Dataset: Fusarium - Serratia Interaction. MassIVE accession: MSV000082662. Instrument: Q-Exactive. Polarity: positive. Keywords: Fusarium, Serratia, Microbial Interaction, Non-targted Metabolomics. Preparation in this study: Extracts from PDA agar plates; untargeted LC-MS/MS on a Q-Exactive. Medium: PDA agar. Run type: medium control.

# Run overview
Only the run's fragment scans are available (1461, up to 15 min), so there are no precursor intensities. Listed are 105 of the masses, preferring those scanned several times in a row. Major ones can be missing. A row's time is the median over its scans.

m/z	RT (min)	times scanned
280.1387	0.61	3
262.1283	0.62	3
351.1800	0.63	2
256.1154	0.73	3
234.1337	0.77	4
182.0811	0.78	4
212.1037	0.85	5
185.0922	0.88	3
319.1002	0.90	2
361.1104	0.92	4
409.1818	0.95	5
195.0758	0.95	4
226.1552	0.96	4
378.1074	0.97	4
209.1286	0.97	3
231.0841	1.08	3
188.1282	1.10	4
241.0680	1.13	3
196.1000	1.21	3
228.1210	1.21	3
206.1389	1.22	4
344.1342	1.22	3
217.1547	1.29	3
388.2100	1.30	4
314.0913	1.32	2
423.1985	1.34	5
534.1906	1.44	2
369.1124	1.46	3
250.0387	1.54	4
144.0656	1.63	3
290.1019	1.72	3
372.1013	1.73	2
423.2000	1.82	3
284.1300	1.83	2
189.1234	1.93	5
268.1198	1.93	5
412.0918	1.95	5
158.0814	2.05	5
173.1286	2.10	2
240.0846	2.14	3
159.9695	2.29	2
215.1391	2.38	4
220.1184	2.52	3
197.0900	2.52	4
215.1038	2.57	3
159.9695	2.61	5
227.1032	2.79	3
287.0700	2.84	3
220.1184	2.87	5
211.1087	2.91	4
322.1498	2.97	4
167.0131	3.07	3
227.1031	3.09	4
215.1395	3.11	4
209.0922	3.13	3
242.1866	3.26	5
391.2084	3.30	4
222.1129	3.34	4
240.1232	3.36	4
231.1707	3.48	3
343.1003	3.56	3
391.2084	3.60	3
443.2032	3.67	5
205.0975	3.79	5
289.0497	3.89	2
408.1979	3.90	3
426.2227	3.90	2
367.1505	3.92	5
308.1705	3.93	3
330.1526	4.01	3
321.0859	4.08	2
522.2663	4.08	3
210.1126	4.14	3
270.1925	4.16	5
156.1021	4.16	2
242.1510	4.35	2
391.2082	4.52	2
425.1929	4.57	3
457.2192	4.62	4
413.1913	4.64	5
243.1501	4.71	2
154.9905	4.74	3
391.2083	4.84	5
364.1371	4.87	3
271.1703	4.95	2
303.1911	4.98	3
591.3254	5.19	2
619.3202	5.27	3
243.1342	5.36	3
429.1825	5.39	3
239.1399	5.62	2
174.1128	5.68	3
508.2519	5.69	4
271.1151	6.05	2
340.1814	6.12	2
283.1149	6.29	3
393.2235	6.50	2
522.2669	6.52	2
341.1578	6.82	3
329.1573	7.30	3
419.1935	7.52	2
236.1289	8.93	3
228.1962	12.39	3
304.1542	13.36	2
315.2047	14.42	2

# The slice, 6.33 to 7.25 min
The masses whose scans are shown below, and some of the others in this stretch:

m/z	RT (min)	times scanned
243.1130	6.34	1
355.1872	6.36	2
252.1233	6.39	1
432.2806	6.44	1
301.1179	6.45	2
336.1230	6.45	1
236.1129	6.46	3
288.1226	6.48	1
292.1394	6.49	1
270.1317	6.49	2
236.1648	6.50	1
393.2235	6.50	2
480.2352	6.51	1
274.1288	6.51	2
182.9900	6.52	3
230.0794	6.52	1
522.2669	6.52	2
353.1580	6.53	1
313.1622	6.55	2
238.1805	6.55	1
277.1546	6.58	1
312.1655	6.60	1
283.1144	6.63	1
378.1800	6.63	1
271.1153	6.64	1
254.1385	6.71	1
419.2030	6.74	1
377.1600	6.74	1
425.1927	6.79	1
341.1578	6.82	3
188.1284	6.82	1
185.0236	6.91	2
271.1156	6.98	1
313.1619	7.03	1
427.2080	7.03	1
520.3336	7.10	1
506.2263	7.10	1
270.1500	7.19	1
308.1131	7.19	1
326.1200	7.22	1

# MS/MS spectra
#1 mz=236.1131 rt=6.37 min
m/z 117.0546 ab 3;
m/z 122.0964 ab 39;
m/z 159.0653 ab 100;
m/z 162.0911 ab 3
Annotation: Ion formula probably C9H18NO6+. (p = 0.69).
Peaks:
  159.0653 C7H11O4+

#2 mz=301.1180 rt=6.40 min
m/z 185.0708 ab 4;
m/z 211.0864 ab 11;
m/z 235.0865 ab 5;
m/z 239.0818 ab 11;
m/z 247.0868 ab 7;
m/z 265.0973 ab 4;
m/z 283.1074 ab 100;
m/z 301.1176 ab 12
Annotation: [M+H]+ of C16H16N2O4; best candidate, uncertain: 3,4,5-trihydroxy-1-(9H-pyrido[3,4-b]indol-1-yl)pentan-1-one, O=C(CC(O)C(O)CO)c1nccc2c1[nH]c1ccccc12. (p = 0.64). Likely class: Harmala alkaloids.
Peaks:
  301.1176 precursor
  283.1074 C16H15N2O3+
  265.0973 C16H13N2O2+
  247.0868 C16H11N2O+
  239.0818 C14H11N2O2+
  235.0865 C15H11N2O+
  211.0864 C13H11N2O+
Candidates for C16H16N2O4 [M+H]+, with the chance of each:
  0.64 3,4,5-trihydroxy-1-(9H-pyrido[3,4-b]indol-1-yl)pentan-1-one, O=C(CC(O)C(O)CO)c1nccc2c1[nH]c1ccccc12
  0.03 3,4,5-trihydroxy-2-(9H-pyrido[3,4-b]indol-1-yl)pentanal, O=CC(c1nccc2c1[nH]c1ccccc12)C(O)C(O)CO
  0.33 other

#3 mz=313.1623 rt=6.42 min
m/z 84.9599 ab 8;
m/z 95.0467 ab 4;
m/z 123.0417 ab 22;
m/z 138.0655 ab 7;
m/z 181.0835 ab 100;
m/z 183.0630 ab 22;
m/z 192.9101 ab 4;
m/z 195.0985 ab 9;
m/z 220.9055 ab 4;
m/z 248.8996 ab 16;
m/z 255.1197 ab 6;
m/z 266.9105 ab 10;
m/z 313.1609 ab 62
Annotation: Likely formula C14H26O6 ([M+Na]+, ion C14H26NaO6+). (p = 0.75).
Peaks:
  313.1609 precursor
  255.1197 C11H20NaO5+
  195.0985 C9H16NaO3+
  183.0630 C7H12NaO4+
  181.0835 C8H14NaO3+
  123.0417 C5H8NaO2+

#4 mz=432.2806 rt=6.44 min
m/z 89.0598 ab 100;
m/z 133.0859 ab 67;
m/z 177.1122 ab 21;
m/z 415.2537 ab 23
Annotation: [M+NH4]+ of C18H38O10, probably Nonaethylene glycol, OCCOCCOCCOCCOCCOCCOCCOCCOCCO. (p = 0.88).
Peaks:
  415.2537 C18H39O10+
  177.1122 C8H17O4+ from *CCOCCOCCOCCO
  133.0859 C6H13O3+ from *CCOCCOCCO
  89.0598 C4H9O2+ from *CCOCCO
Candidates for C18H38O10 [M+NH4]+, with the chance of each:
  0.88 Nonaethylene glycol, OCCOCCOCCOCCOCCOCCOCCOCCOCCO
  0.12 other

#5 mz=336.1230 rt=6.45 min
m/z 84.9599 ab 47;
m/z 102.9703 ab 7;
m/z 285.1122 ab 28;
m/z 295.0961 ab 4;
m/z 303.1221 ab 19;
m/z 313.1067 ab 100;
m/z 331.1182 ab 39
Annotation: Likely calcium adduct ion: CaC14H22N3O4+. (p = 0.66)

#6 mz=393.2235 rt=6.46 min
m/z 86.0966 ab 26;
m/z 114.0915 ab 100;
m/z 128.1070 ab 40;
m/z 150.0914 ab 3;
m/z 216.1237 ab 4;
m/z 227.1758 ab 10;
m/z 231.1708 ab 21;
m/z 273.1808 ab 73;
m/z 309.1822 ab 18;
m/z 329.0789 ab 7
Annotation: Likely formula C17H32N2O8 ([M+H]+, ion C17H33N2O8+). (p = 0.74).
Peaks:
  309.1822 C16H25N2O4+
  273.1808 C13H25N2O4+
  231.1708 C11H23N2O3+
  227.1758 C12H23N2O2+
  216.1237 C10H18NO4+
  128.1070 C7H14NO+
  114.0915 C6H12NO+
  86.0966 C5H12N+

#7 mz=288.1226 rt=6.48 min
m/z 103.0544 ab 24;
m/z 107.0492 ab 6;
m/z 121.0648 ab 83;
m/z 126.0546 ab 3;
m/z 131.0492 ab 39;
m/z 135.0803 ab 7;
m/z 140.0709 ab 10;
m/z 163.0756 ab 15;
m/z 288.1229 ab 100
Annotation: Ion formula probably C16H18NO4+. (p = 0.78).
Peaks:
  288.1229 precursor
  163.0756 C10H11O2+
  140.0709 C7H10NO2+
  135.0803 C9H11O+
  131.0492 C9H7O+
  121.0648 C8H9O+
  107.0492 C7H7O+
  103.0544 C8H7+

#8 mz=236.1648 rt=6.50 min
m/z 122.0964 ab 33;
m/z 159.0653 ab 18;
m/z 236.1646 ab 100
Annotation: Likely formula C14H21NO2 ([M+H]+, ion C14H22NO2+). (p = 0.72).
Peaks:
  236.1646 precursor
  122.0964 C8H12N+

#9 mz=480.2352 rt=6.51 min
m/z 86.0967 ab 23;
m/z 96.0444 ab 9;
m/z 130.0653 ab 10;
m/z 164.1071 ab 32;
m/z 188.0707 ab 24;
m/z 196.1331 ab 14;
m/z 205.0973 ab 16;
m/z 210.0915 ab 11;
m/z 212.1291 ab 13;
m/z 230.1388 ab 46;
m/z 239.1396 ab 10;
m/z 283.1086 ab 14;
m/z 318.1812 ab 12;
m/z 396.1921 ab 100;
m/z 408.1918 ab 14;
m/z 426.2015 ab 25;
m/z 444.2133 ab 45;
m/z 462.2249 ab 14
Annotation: Likely formula C23H33N3O8 ([M+H]+, ion C23H34N3O8+). (p = 0.92). Likely class: Carboxylic acids and derivatives.
Peaks:
  462.2249 C23H32N3O7+
  444.2133 C23H30N3O6+
  426.2015 C23H28N3O5+
  408.1918 C23H26N3O4+
  396.1921 C22H26N3O4+
  318.1812 C17H24N3O3+
  239.1396 C12H19N2O3+
  230.1388 C11H20NO4+
  212.1291 C11H18NO3+
  210.0915 C14H12NO+
  205.0973 C11H13N2O2+
  196.1331 C11H18NO2+
  188.0707 C11H10NO2+
  164.1071 C10H14NO+
  130.0653 C9H8N+
  96.0444 C5H6NO+
  86.0967 C5H12N+
Candidates for C23H33N3O8 [M+H]+, with the chance of each:
  0.15 CC(C)CC(NCC(=O)C(O)C(O)C(O)CO)C(=O)NC(Cc1c[nH]c2ccccc12)C(=O)O (in silico)
  0.04 CCC(C)C(NCC(=O)C(O)C(O)C(O)CO)C(=O)NC(Cc1c[nH]c2ccccc12)C(=O)O (in silico)
  0.81 other

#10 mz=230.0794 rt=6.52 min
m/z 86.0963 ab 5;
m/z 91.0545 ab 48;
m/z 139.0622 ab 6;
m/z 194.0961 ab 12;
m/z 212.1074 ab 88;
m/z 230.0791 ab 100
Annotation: Composition C11H13NNaO3+; not identified further. This ion alone may not settle the call.

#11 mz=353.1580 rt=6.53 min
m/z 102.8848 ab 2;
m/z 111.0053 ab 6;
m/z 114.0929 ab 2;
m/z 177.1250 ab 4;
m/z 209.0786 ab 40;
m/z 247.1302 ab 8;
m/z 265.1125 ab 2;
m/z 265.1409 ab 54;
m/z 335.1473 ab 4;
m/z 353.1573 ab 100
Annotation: Likely formula C16H26O7 ([M+Na]+, ion C16H26NaO7+). (p = 0.83).
Peaks:
  353.1573 precursor
  335.1473 C16H24NaO6+
  265.1409 C13H22NaO4+
  247.1302 C13H20NaO3+
  209.0786 C9H14NaO4+
  177.1250 C10H18NaO+
  111.0053 C3H4NaO3+

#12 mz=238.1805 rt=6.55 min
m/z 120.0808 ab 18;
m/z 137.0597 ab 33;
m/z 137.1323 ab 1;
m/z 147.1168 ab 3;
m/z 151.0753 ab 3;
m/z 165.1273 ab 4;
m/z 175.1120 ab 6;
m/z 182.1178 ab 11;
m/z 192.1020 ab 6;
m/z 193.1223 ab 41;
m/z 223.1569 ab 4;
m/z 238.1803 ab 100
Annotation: Likely formula C14H23NO2 ([M+H]+, ion C14H24NO2+). (p = 0.74).
Peaks:
  238.1803 precursor
  193.1223 C12H17O2+
  182.1178 C10H16NO2+
  175.1120 C12H15O+
  165.1273 C11H17O+
  151.0753 C9H11O2+
  147.1168 C11H15+
  137.0597 C8H9O2+
  120.0808 C8H10N+

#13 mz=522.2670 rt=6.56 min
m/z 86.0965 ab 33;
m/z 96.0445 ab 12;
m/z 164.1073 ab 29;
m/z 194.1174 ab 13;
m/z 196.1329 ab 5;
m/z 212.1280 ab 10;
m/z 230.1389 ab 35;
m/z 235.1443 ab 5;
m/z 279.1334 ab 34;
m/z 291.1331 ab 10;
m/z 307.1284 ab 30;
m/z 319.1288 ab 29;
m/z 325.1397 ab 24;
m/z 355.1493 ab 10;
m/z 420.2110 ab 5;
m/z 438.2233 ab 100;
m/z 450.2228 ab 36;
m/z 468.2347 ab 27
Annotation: Neutral losses: 3 H2O to 468.2347. Fragments with one fitting formula: 86.0965 C5H12N+.

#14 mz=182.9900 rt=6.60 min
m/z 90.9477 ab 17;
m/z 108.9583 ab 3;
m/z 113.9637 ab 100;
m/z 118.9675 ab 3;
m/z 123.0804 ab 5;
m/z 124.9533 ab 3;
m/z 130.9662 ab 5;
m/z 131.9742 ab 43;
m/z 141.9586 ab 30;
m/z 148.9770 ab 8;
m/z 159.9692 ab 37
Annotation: Reads as inorganic or metal-containing ion. (p = 0.80)

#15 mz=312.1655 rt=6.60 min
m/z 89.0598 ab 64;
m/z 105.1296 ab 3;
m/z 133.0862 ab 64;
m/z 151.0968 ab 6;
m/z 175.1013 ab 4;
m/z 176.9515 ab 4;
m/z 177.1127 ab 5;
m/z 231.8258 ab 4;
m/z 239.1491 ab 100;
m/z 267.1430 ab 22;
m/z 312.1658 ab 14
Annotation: Tentative formulas, best first: C12H26NO8+ 0.83. If C12H26NO8+: assigned product ions: 267.1430 C11H23O7+, 239.1491 C10H23O6+, 177.1127 C8H17O4+, 151.0968 C6H15O4+, 133.0862 C6H13O3+, 89.0598 C4H9O2+. Neutral losses: CH3NO to 267.1430.

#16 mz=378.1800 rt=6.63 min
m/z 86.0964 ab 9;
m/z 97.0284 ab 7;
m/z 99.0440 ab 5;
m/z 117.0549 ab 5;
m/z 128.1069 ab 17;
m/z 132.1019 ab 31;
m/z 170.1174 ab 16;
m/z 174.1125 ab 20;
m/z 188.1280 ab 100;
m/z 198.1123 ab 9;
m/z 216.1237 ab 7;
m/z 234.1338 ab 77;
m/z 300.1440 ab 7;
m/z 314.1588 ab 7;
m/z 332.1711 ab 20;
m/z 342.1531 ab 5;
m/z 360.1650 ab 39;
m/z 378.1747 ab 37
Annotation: Fragments with one fitting formula: 117.0549 C5H9O3+, 86.0964 C5H12N+.

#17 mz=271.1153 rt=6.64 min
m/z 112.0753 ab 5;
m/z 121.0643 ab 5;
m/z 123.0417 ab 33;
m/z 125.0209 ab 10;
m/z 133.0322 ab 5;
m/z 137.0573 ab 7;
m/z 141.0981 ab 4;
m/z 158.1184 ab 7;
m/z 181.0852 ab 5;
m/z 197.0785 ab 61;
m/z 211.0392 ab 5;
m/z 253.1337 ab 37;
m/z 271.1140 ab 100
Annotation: Likely formula C11H20O6 ([M+Na]+, ion C11H20NaO6+). (p = 0.84).
Peaks:
  271.1140 precursor
  197.0785 C8H14NaO4+
  181.0852 C10H13O3+
  137.0573 C6H10NaO2+
  125.0209 C4H6NaO3+
  123.0417 C5H8NaO2+
  121.0643 C8H9O+

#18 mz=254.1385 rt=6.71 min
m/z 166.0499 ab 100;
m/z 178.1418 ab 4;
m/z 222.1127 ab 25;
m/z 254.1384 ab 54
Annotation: Ion formula probably C13H20NO4+. (p = 0.68).
Peaks:
  254.1384 precursor
  222.1127 C12H16NO3+
  166.0499 C8H8NO3+

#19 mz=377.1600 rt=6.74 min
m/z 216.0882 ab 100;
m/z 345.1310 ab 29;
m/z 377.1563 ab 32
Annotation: Likely formula C16H20N6O5 ([M+H]+, ion C16H21N6O5+). (p = 0.72).
Peaks:
  377.1563 precursor
  345.1310 C15H17N6O4+
Candidates for C16H20N6O5 [M+H]+, with the chance of each:
  0.46 COC(=O)NC(CCc1c(C)nc2n(C)c3nc[nH]c3c(=O)n12)C(=O)OC
  0.54 other

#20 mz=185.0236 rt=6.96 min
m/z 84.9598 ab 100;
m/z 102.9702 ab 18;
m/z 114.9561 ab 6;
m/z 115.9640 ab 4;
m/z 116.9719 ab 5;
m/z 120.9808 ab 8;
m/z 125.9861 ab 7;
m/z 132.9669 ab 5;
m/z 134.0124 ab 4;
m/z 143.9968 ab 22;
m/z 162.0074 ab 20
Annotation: Likely calcium adduct ion: CaC5H9N2O3+. (p = 0.93)

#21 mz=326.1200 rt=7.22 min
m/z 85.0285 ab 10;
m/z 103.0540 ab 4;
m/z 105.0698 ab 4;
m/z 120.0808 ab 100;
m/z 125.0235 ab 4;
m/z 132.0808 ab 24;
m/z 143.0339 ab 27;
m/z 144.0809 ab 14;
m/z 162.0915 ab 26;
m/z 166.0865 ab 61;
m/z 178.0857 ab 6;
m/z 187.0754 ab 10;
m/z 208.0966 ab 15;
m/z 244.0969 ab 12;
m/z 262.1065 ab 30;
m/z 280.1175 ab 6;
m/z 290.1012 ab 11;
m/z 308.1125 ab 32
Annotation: Tentative formulas, best first: C13H21NNaO7+ 0.57. The first would be C13H21NO7 as [M+Na]+. If C13H21NNaO7+: assigned ions: 308.1125 C13H19NNaO6+, 280.1175 C12H19NNaO5+, 262.1065 C12H17NNaO4+, 208.0966 C11H14NO3+, 187.0754 C12H11O2+, 178.0857 C10H12NO2+, 166.0865 C9H12NO2+, 162.0915 C10H12NO+, 144.0809 C10H10N+, 143.0339 C6H7O4+, 132.0808 C9H10N+, 125.0235 C6H5O3+, 120.0808 C8H10N+, 105.0698 C8H9+, 103.0540 C8H7+, 85.0285 C4H5O2+.

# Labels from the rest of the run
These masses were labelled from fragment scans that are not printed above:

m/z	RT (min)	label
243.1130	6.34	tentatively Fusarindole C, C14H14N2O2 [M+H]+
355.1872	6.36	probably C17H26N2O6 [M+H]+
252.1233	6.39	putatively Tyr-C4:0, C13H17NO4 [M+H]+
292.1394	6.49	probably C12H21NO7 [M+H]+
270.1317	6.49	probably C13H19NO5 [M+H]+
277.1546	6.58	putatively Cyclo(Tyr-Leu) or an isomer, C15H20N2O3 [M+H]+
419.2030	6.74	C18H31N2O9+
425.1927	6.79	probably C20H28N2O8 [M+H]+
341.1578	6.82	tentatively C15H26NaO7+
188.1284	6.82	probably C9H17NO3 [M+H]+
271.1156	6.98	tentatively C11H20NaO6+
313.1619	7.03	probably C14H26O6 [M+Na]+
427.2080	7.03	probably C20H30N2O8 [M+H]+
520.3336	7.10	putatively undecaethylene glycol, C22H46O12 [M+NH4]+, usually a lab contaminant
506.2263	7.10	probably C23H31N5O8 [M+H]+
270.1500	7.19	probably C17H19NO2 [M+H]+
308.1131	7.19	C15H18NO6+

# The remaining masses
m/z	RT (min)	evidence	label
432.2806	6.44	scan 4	likely Nonaethylene glycol, C18H38O10 [M+NH4]+, usually a lab contaminant
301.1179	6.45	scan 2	tentatively 3,4,5-trihydroxy-1-(9H-pyrido[3,4-b]indol-1-yl)pentan-1-one, C16H16N2O4 [M+H]+
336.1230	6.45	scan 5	probably a calcium adduct ion
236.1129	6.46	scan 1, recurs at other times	tentatively C9H18NO6+ (perhaps background, or a peak's tail)
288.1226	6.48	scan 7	tentatively C16H18NO4+
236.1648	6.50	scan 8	probably C14H21NO2 [M+H]+
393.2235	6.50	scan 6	probably C17H32N2O8 [M+H]+
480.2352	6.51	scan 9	probably C23H33N3O8 [M+H]+
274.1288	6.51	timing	probably [M+H-H2O]+ of the molecule that gives 292.1394 (C12H21NO7)
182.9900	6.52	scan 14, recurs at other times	probably an inorganic or metal-containing ion (perhaps background, or a peak's tail)
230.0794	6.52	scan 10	probably C11H13NNaO3+
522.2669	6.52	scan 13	unknown
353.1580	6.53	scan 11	probably C16H26O7 [M+Na]+
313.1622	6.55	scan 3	probably C14H26O6 [M+Na]+
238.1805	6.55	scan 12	probably C14H23NO2 [M+H]+
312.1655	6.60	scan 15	unknown
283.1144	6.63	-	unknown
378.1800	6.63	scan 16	unknown
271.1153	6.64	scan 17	probably C11H20O6 [M+Na]+
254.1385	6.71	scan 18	tentatively C13H20NO4+
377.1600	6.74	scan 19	probably C16H20N6O5 [M+H]+
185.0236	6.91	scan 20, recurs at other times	probably a calcium adduct ion (perhaps background, or a peak's tail)
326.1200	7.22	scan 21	unknown

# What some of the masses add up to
- At 6.49 min, 2 masses probably come from one molecule, C12H21NO7: 292.1394 [M+H]+ and 274.1288 [M+H-H2O]+.